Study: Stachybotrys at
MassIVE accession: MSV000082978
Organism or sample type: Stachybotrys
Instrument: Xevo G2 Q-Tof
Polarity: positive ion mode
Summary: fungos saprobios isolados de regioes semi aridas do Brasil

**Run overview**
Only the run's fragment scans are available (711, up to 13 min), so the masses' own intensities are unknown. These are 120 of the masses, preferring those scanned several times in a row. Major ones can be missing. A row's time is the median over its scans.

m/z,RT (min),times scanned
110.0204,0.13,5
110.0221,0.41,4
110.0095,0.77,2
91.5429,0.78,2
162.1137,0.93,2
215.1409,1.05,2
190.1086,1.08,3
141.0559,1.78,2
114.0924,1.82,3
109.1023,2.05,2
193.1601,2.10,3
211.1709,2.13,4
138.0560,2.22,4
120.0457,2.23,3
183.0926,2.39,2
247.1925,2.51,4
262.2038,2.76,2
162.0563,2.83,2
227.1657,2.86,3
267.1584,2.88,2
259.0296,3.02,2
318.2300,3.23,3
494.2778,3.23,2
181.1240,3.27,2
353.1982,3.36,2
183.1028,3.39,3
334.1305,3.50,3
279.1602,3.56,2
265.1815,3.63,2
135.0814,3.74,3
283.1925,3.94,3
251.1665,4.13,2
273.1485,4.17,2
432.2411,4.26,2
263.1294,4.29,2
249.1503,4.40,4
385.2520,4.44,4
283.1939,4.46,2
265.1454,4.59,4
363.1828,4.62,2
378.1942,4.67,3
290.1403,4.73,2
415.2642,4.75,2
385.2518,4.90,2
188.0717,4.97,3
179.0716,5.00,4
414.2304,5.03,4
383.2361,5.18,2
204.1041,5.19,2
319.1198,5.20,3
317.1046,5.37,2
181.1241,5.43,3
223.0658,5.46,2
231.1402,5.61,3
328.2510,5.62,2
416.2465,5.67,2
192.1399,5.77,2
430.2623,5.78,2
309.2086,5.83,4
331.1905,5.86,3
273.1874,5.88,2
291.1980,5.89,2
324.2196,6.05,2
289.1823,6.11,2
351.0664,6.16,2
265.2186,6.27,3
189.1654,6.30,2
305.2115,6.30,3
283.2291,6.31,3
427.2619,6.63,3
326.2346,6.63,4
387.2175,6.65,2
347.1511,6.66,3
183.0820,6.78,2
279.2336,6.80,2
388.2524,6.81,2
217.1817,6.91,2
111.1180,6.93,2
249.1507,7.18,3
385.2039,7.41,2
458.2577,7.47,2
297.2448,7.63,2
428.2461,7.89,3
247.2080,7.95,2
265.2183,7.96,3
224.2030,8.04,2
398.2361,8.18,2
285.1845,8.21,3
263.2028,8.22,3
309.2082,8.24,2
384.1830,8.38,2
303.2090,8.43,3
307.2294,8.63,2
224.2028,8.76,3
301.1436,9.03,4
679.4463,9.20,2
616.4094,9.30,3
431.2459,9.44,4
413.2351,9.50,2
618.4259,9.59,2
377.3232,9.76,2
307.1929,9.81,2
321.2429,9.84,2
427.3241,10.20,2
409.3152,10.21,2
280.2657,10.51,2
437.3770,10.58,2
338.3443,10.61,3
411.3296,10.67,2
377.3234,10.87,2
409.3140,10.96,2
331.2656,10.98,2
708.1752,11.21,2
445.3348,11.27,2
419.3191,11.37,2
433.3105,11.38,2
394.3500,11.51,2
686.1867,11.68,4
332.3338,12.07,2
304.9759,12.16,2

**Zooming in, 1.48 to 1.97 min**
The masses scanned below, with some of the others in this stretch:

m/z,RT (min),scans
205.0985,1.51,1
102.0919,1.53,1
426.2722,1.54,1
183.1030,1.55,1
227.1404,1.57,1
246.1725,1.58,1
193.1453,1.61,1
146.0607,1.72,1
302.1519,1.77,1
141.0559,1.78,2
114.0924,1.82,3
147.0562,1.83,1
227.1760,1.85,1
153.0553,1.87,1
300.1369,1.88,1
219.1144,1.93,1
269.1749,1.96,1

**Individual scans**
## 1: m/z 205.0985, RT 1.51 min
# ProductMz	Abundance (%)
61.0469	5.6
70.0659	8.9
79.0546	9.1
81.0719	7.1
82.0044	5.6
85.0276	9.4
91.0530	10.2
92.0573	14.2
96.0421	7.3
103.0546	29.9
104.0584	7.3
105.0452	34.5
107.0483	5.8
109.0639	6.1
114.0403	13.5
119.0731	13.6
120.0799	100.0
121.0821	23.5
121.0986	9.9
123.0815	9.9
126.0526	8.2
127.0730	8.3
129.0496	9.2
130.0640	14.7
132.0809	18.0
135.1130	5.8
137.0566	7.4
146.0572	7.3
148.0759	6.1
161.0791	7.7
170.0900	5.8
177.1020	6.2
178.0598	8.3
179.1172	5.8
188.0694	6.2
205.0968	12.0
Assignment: Likely formula C11H12N2O2 ([M+H]+, ion C11H13N2O2+).
Assigned peaks: 205.0968 C11H13N2O2+ (precursor); 188.0694 C11H10NO2+ (loss of NH3); 177.1020 C10H13N2O+ (loss of CO); 148.0759 C9H10NO+ (loss of C2H3NO); 132.0809 C9H10N+ (loss of C2H3NO2); 130.0640 C9H8N+ (loss of C2H5NO2); 120.0799 C8H10N+ (loss of C3H3NO2); 119.0731 C8H9N+•; 109.0639 C7H9O+ (loss of C4H4N2O); 105.0452 C6H5N2+; 103.0546 C8H7+; 91.0530 C7H7+; 85.0276 C4H5O2+; 79.0546 C6H7+; 70.0659 C4H8N+

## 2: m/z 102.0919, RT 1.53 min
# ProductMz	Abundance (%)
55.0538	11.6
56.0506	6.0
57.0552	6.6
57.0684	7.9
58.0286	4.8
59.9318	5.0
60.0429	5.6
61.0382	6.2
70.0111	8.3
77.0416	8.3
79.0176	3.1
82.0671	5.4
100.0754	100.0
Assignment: Ion formula C5H12NO+; adduct and structure open.

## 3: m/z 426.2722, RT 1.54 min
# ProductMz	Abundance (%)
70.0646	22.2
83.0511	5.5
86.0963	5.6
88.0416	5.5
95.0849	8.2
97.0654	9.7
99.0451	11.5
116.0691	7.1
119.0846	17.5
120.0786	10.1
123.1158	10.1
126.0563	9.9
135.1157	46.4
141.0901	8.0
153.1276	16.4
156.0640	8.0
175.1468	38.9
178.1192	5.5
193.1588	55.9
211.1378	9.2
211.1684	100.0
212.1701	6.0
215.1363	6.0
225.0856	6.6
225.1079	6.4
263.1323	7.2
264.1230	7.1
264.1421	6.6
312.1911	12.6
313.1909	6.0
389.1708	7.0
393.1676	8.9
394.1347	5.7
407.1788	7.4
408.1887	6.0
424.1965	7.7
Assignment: By mass alone: 153.1276 C10H17O+, 119.0846 C9H11+, 97.0654 C6H9O+, 95.0849 C7H11+, 86.0963 C5H12N+, 70.0646 C4H8N+.

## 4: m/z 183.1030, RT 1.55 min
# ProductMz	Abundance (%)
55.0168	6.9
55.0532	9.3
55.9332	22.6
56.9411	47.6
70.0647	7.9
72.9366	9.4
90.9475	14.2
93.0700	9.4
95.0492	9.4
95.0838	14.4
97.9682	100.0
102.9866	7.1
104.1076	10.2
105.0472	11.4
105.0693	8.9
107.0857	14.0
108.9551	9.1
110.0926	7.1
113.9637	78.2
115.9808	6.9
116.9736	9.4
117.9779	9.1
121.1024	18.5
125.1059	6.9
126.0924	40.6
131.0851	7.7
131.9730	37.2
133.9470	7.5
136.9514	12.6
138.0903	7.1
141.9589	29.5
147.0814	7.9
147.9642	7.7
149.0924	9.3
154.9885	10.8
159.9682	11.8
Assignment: Tentative composition C10H15O3+. Some main peaks are unassigned, so the spectrum may be mixed.

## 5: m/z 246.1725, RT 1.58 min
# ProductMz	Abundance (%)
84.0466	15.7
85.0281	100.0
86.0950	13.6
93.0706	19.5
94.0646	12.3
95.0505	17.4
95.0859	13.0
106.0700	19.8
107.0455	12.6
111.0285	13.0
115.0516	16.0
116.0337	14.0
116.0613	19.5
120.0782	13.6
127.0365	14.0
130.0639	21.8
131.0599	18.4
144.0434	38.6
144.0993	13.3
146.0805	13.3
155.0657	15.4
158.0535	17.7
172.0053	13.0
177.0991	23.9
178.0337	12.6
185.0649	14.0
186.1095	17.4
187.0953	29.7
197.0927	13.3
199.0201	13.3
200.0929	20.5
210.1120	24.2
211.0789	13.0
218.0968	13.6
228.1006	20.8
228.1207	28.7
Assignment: Tentative composition C12H24NO4+. Some main peaks are unassigned, so the spectrum may be mixed.

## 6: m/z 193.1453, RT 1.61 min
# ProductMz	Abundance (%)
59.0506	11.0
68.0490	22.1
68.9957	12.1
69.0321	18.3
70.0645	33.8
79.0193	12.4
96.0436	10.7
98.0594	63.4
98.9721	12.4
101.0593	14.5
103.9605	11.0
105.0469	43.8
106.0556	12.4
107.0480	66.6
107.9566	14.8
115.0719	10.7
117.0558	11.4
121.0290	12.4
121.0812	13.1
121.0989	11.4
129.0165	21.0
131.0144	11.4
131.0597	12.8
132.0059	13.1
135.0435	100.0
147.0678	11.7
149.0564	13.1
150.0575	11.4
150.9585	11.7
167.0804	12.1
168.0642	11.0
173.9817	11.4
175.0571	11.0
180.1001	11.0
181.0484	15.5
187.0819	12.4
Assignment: By mass alone: 70.0645 C4H8N+, 68.0490 C4H6N+.

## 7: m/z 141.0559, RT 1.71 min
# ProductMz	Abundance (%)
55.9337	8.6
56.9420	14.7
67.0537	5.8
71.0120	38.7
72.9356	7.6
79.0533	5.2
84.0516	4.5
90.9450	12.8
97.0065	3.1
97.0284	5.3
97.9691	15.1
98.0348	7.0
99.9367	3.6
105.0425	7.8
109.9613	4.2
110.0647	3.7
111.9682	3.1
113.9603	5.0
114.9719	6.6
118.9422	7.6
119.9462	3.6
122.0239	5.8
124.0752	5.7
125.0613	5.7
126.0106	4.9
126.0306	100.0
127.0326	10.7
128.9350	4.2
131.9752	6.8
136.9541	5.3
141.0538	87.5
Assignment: Tentatively Ethyl maltol, CCc1occc(=O)c1O (C7H8O3, [M+H]+).
Ranked candidates for C7H8O3 [M+H]+: 57% Ethyl maltol, CCc1occc(=O)c1O; 3% COc1occc(=O)c1C (in silico); 40% something else
Assigned peaks: 141.0538 C7H9O3+ (precursor); 126.0306 C6H6O3+•; 97.0284 C5H5O2+ (loss of C2H4O); 79.0533 C6H7+ (loss of CH2O3); 71.0120 C3H3O2+ (loss of C4H6O); 67.0537 C5H7+ (loss of C2H2O3)

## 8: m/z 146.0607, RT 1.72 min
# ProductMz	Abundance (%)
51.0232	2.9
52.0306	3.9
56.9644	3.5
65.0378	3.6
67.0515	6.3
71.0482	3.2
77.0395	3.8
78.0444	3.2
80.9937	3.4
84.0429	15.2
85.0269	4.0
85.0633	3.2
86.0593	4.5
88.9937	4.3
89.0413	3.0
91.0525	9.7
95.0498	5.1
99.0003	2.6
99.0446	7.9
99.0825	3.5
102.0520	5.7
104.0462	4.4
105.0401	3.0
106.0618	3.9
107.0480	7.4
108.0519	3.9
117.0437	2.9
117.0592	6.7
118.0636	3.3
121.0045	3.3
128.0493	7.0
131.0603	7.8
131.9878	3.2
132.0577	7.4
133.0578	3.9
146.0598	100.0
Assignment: Tentative composition C9H8NO+.

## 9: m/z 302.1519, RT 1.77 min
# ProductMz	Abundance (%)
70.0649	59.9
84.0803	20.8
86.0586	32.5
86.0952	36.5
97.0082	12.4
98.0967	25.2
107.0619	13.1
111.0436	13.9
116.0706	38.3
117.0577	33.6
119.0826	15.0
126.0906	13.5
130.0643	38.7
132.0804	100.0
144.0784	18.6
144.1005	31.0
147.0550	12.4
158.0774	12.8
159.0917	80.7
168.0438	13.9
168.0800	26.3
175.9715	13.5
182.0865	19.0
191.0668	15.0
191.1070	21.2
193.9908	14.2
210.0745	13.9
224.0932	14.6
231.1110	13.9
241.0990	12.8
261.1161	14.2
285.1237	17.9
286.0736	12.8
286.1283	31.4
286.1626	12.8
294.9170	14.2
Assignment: Tentatively trp-pro, NC(Cc1c[nH]c2ccccc12)C(=O)N1CCCC1C(=O)O or a related isomer (C16H19N3O3, [M+H]+).
Ranked candidates for C16H19N3O3 [M+H]+: 43% trp-pro, NC(Cc1c[nH]c2ccccc12)C(=O)N1CCCC1C(=O)O; 6% prolyltryptophan, O=C(O)C(Cc1c[nH]c2ccccc12)NC(=O)C1CCCN1; 5% NC(Cc1cc2ccccc2[nH]1)C(=O)N1CCCC1C(=O)O; 46% something else
Assigned peaks: 285.1237 C16H17N2O3+ (loss of NH3); 231.1110 C13H15N2O2+ (loss of C3H5NO); 224.0932 C14H12N2O+•; 191.1070 C12H15O2+; 168.0800 C12H10N+; 168.0438 C11H6NO+; 159.0917 C10H11N2+; 147.0550 C8H7N2O+; 144.1005 C7H14NO2+; 132.0804 C9H10N+; 130.0643 C9H8N+; 126.0906 C7H12NO+; 117.0577 C8H7N+•; 116.0706 C5H10NO2+; 111.0436 C6H7O2+; 98.0967 C6H12N+; 86.0952 C5H12N+; 84.0803 C5H10N+; 70.0649 C4H8N+

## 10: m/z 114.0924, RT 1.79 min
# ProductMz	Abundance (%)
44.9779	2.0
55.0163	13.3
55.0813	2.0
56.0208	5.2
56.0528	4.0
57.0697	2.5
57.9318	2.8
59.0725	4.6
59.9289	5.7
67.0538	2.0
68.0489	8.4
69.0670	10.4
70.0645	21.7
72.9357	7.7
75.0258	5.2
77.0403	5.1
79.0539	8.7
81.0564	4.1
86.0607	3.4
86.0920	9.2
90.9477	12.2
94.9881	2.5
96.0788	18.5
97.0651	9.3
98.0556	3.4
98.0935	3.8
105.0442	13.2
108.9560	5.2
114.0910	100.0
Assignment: Likely formula C6H11NO ([M+H]+, ion C6H12NO+).

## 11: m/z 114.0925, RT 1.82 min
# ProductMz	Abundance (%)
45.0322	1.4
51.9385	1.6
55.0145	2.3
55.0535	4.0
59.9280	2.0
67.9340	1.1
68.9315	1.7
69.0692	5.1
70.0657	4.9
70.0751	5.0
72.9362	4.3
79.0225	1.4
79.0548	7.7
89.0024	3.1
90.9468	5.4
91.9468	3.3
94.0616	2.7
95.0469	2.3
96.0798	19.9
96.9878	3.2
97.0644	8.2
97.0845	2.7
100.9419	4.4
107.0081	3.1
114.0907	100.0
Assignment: Likely formula C6H11NO ([M+H]+, ion C6H12NO+).
Ranked candidates for C6H11NO [M+H]+: 21% Caprolactam, OC1=NCCCCC1; 4% Cyclohexanone oxime, ON=C1CCCCC1; 75% something else
Assigned peaks: 114.0907 C6H12NO+ (precursor); 97.0644 C6H9O+ (loss of NH3); 96.0798 C6H10N+ (loss of H2O); 79.0548 C6H7+ (loss of H2O + NH3); 70.0657 C4H8N+ (loss of C2H4O); 69.0692 C5H9+ (loss of CH3NO); 55.0535 C4H7+ (loss of C2H5NO)

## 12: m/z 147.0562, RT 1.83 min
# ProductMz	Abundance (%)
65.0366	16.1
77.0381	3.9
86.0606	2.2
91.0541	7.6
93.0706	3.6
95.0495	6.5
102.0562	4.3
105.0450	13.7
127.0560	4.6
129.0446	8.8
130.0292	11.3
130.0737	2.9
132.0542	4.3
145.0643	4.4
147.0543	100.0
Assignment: Likely formula C8H6N2O ([M+H]+, ion C8H7N2O+).

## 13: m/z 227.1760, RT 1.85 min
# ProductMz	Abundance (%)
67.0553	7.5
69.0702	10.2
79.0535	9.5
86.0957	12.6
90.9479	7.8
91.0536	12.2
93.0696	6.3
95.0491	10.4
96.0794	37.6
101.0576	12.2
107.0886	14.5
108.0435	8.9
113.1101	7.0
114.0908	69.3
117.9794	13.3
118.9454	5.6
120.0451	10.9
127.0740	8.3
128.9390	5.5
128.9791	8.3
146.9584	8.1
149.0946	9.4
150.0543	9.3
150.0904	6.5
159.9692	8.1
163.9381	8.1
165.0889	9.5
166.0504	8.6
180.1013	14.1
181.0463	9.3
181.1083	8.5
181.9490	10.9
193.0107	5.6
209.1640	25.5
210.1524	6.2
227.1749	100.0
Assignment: Appears at about the same time as scan 10, and the two masses fit one molecule, C6H11NO, as [M+H]+ there and [2M+H]+ here. That would make the ion C12H23N2O2+.
Assigned peaks: 227.1749 C12H23N2O2+ (precursor); 209.1640 C12H21N2O+ (loss of H2O); 181.1083 C10H15NO2+•; 150.0904 C9H12NO+; 127.0740 C7H11O2+; 120.0451 C7H6NO+; 114.0908 C6H12NO+; 108.0435 C6H6NO+; 96.0794 C6H10N+; 95.0491 C6H7O+; 93.0696 C7H9+; 91.0536 C7H7+; 86.0957 C5H12N+; 79.0535 C6H7+; 69.0702 C5H9+

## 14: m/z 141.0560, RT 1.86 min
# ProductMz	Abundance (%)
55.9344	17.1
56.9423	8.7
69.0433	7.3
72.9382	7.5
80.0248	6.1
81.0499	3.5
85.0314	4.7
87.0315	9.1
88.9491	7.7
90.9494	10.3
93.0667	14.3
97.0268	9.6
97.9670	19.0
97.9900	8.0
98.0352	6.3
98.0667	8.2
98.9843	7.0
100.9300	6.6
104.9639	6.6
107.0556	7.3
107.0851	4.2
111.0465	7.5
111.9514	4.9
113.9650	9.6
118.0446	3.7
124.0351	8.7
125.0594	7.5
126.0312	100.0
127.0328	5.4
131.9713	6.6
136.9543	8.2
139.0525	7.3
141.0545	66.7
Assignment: Likely formula C7H8O3 ([M+H]+, ion C7H9O3+).
Ranked candidates for C7H8O3 [M+H]+: 34% Ethyl maltol, CCc1occc(=O)c1O; 6% 3-Methoxycatechol, COc1cccc(O)c1O; 60% something else
Assigned peaks: 126.0312 C6H6O3+•

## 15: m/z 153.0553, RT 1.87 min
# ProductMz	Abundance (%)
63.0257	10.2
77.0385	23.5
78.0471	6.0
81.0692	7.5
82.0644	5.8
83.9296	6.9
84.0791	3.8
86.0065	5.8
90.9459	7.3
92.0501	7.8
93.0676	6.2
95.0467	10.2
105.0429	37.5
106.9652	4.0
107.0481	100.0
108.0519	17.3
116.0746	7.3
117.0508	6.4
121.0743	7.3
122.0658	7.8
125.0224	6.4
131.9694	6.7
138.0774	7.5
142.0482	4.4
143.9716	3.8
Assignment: Likely formula C8H8O3 ([M+H]+, ion C8H9O3+).
Assigned peaks: 125.0224 C6H5O3+ (loss of C2H4); 107.0481 C7H7O+ (loss of CH2O2); 81.0692 C6H9+ (loss of C2O3); 77.0385 C6H5+ (loss of C2H4O3)

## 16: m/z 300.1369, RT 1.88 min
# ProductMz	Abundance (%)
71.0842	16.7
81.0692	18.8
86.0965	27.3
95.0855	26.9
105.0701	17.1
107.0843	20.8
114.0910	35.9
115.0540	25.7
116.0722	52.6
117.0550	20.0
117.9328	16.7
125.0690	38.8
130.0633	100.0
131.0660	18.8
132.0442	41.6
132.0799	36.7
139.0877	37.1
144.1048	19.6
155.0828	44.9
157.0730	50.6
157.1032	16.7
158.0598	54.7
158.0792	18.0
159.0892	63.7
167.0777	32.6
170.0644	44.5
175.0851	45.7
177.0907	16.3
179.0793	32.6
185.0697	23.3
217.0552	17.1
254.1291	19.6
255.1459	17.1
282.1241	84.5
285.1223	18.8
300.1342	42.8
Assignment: Ion formula C16H18N3O3+; adduct and structure open.
Assigned peaks: 300.1342 C16H18N3O3+ (precursor); 282.1241 C16H16N3O2+ (loss of H2O); 254.1291 C15H16N3O+ (loss of CH2O2); 185.0697 C11H9N2O+; 177.0907 C11H13O2+; 175.0851 C10H11N2O+; 158.0598 C10H8NO+; 132.0799 C9H10N+; 132.0442 C8H6NO+; 117.0550 C5H9O3+; 115.0540 C9H7+; 114.0910 C6H12NO+; 107.0843 C8H11+; 105.0701 C8H9+; 95.0855 C7H11+; 86.0965 C5H12N+; 81.0692 C6H9+

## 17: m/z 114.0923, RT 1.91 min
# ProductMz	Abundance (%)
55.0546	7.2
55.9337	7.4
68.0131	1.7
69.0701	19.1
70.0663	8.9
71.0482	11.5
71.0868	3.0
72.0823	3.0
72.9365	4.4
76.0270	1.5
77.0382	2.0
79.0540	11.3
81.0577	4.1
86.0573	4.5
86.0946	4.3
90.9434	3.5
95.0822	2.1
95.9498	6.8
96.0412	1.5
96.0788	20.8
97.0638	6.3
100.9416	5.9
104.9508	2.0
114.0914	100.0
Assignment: Ion formula C6H12NO+; adduct and structure open. This scan alone may not settle the call.

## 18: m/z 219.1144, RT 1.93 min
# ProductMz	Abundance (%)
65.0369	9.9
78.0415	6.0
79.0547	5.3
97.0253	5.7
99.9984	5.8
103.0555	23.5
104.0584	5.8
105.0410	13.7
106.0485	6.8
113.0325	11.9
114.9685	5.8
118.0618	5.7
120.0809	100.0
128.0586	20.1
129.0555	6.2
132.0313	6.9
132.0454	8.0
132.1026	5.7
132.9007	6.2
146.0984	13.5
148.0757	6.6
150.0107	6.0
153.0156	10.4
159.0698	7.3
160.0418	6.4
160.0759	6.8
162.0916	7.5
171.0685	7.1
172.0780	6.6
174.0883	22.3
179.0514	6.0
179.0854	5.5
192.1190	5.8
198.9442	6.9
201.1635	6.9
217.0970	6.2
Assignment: Likely formula C12H14N2O2 ([M+H]+, ion C12H15N2O2+).
Assigned peaks: 162.0916 C10H12NO+ (loss of C2H3NO); 160.0759 C10H10NO+ (loss of C2H5NO); 148.0757 C9H10NO+ (loss of C3H5NO); 120.0809 C8H10N+ (loss of C4H5NO2); 79.0547 C6H7+

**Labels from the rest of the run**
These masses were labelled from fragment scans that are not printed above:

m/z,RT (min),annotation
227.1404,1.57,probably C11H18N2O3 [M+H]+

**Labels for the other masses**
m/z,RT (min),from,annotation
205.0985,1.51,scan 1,probably C11H12N2O2 [M+H]+
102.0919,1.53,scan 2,probably C5H12NO+
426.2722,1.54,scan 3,not assigned
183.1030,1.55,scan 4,tentatively C10H15O3+ (the spectrum may be mixed)
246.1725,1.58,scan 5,tentatively C12H24NO4+ (the spectrum may be mixed)
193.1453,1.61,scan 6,not assigned
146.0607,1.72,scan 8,tentatively C9H8NO+
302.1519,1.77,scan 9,"tentatively trp-pro or an isomer, C16H19N3O3 [M+H]+"
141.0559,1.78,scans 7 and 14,"tentatively Ethyl maltol, C7H8O3 [M+H]+"
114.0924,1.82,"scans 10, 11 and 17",probably C6H11NO [M+H]+
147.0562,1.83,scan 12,probably C8H6N2O [M+H]+
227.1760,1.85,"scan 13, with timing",probably [2M+H]+ of the molecule that gives 114.0924 (C6H11NO)
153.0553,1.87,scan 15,probably C8H8O3 [M+H]+
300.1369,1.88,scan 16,C16H18N3O3+
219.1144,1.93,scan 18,probably C12H14N2O2 [M+H]+
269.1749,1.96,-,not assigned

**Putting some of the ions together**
- At 1.82 min, 2 masses probably come from one molecule, C6H11NO: 114.0924 [M+H]+ and 227.1760 [2M+H]+.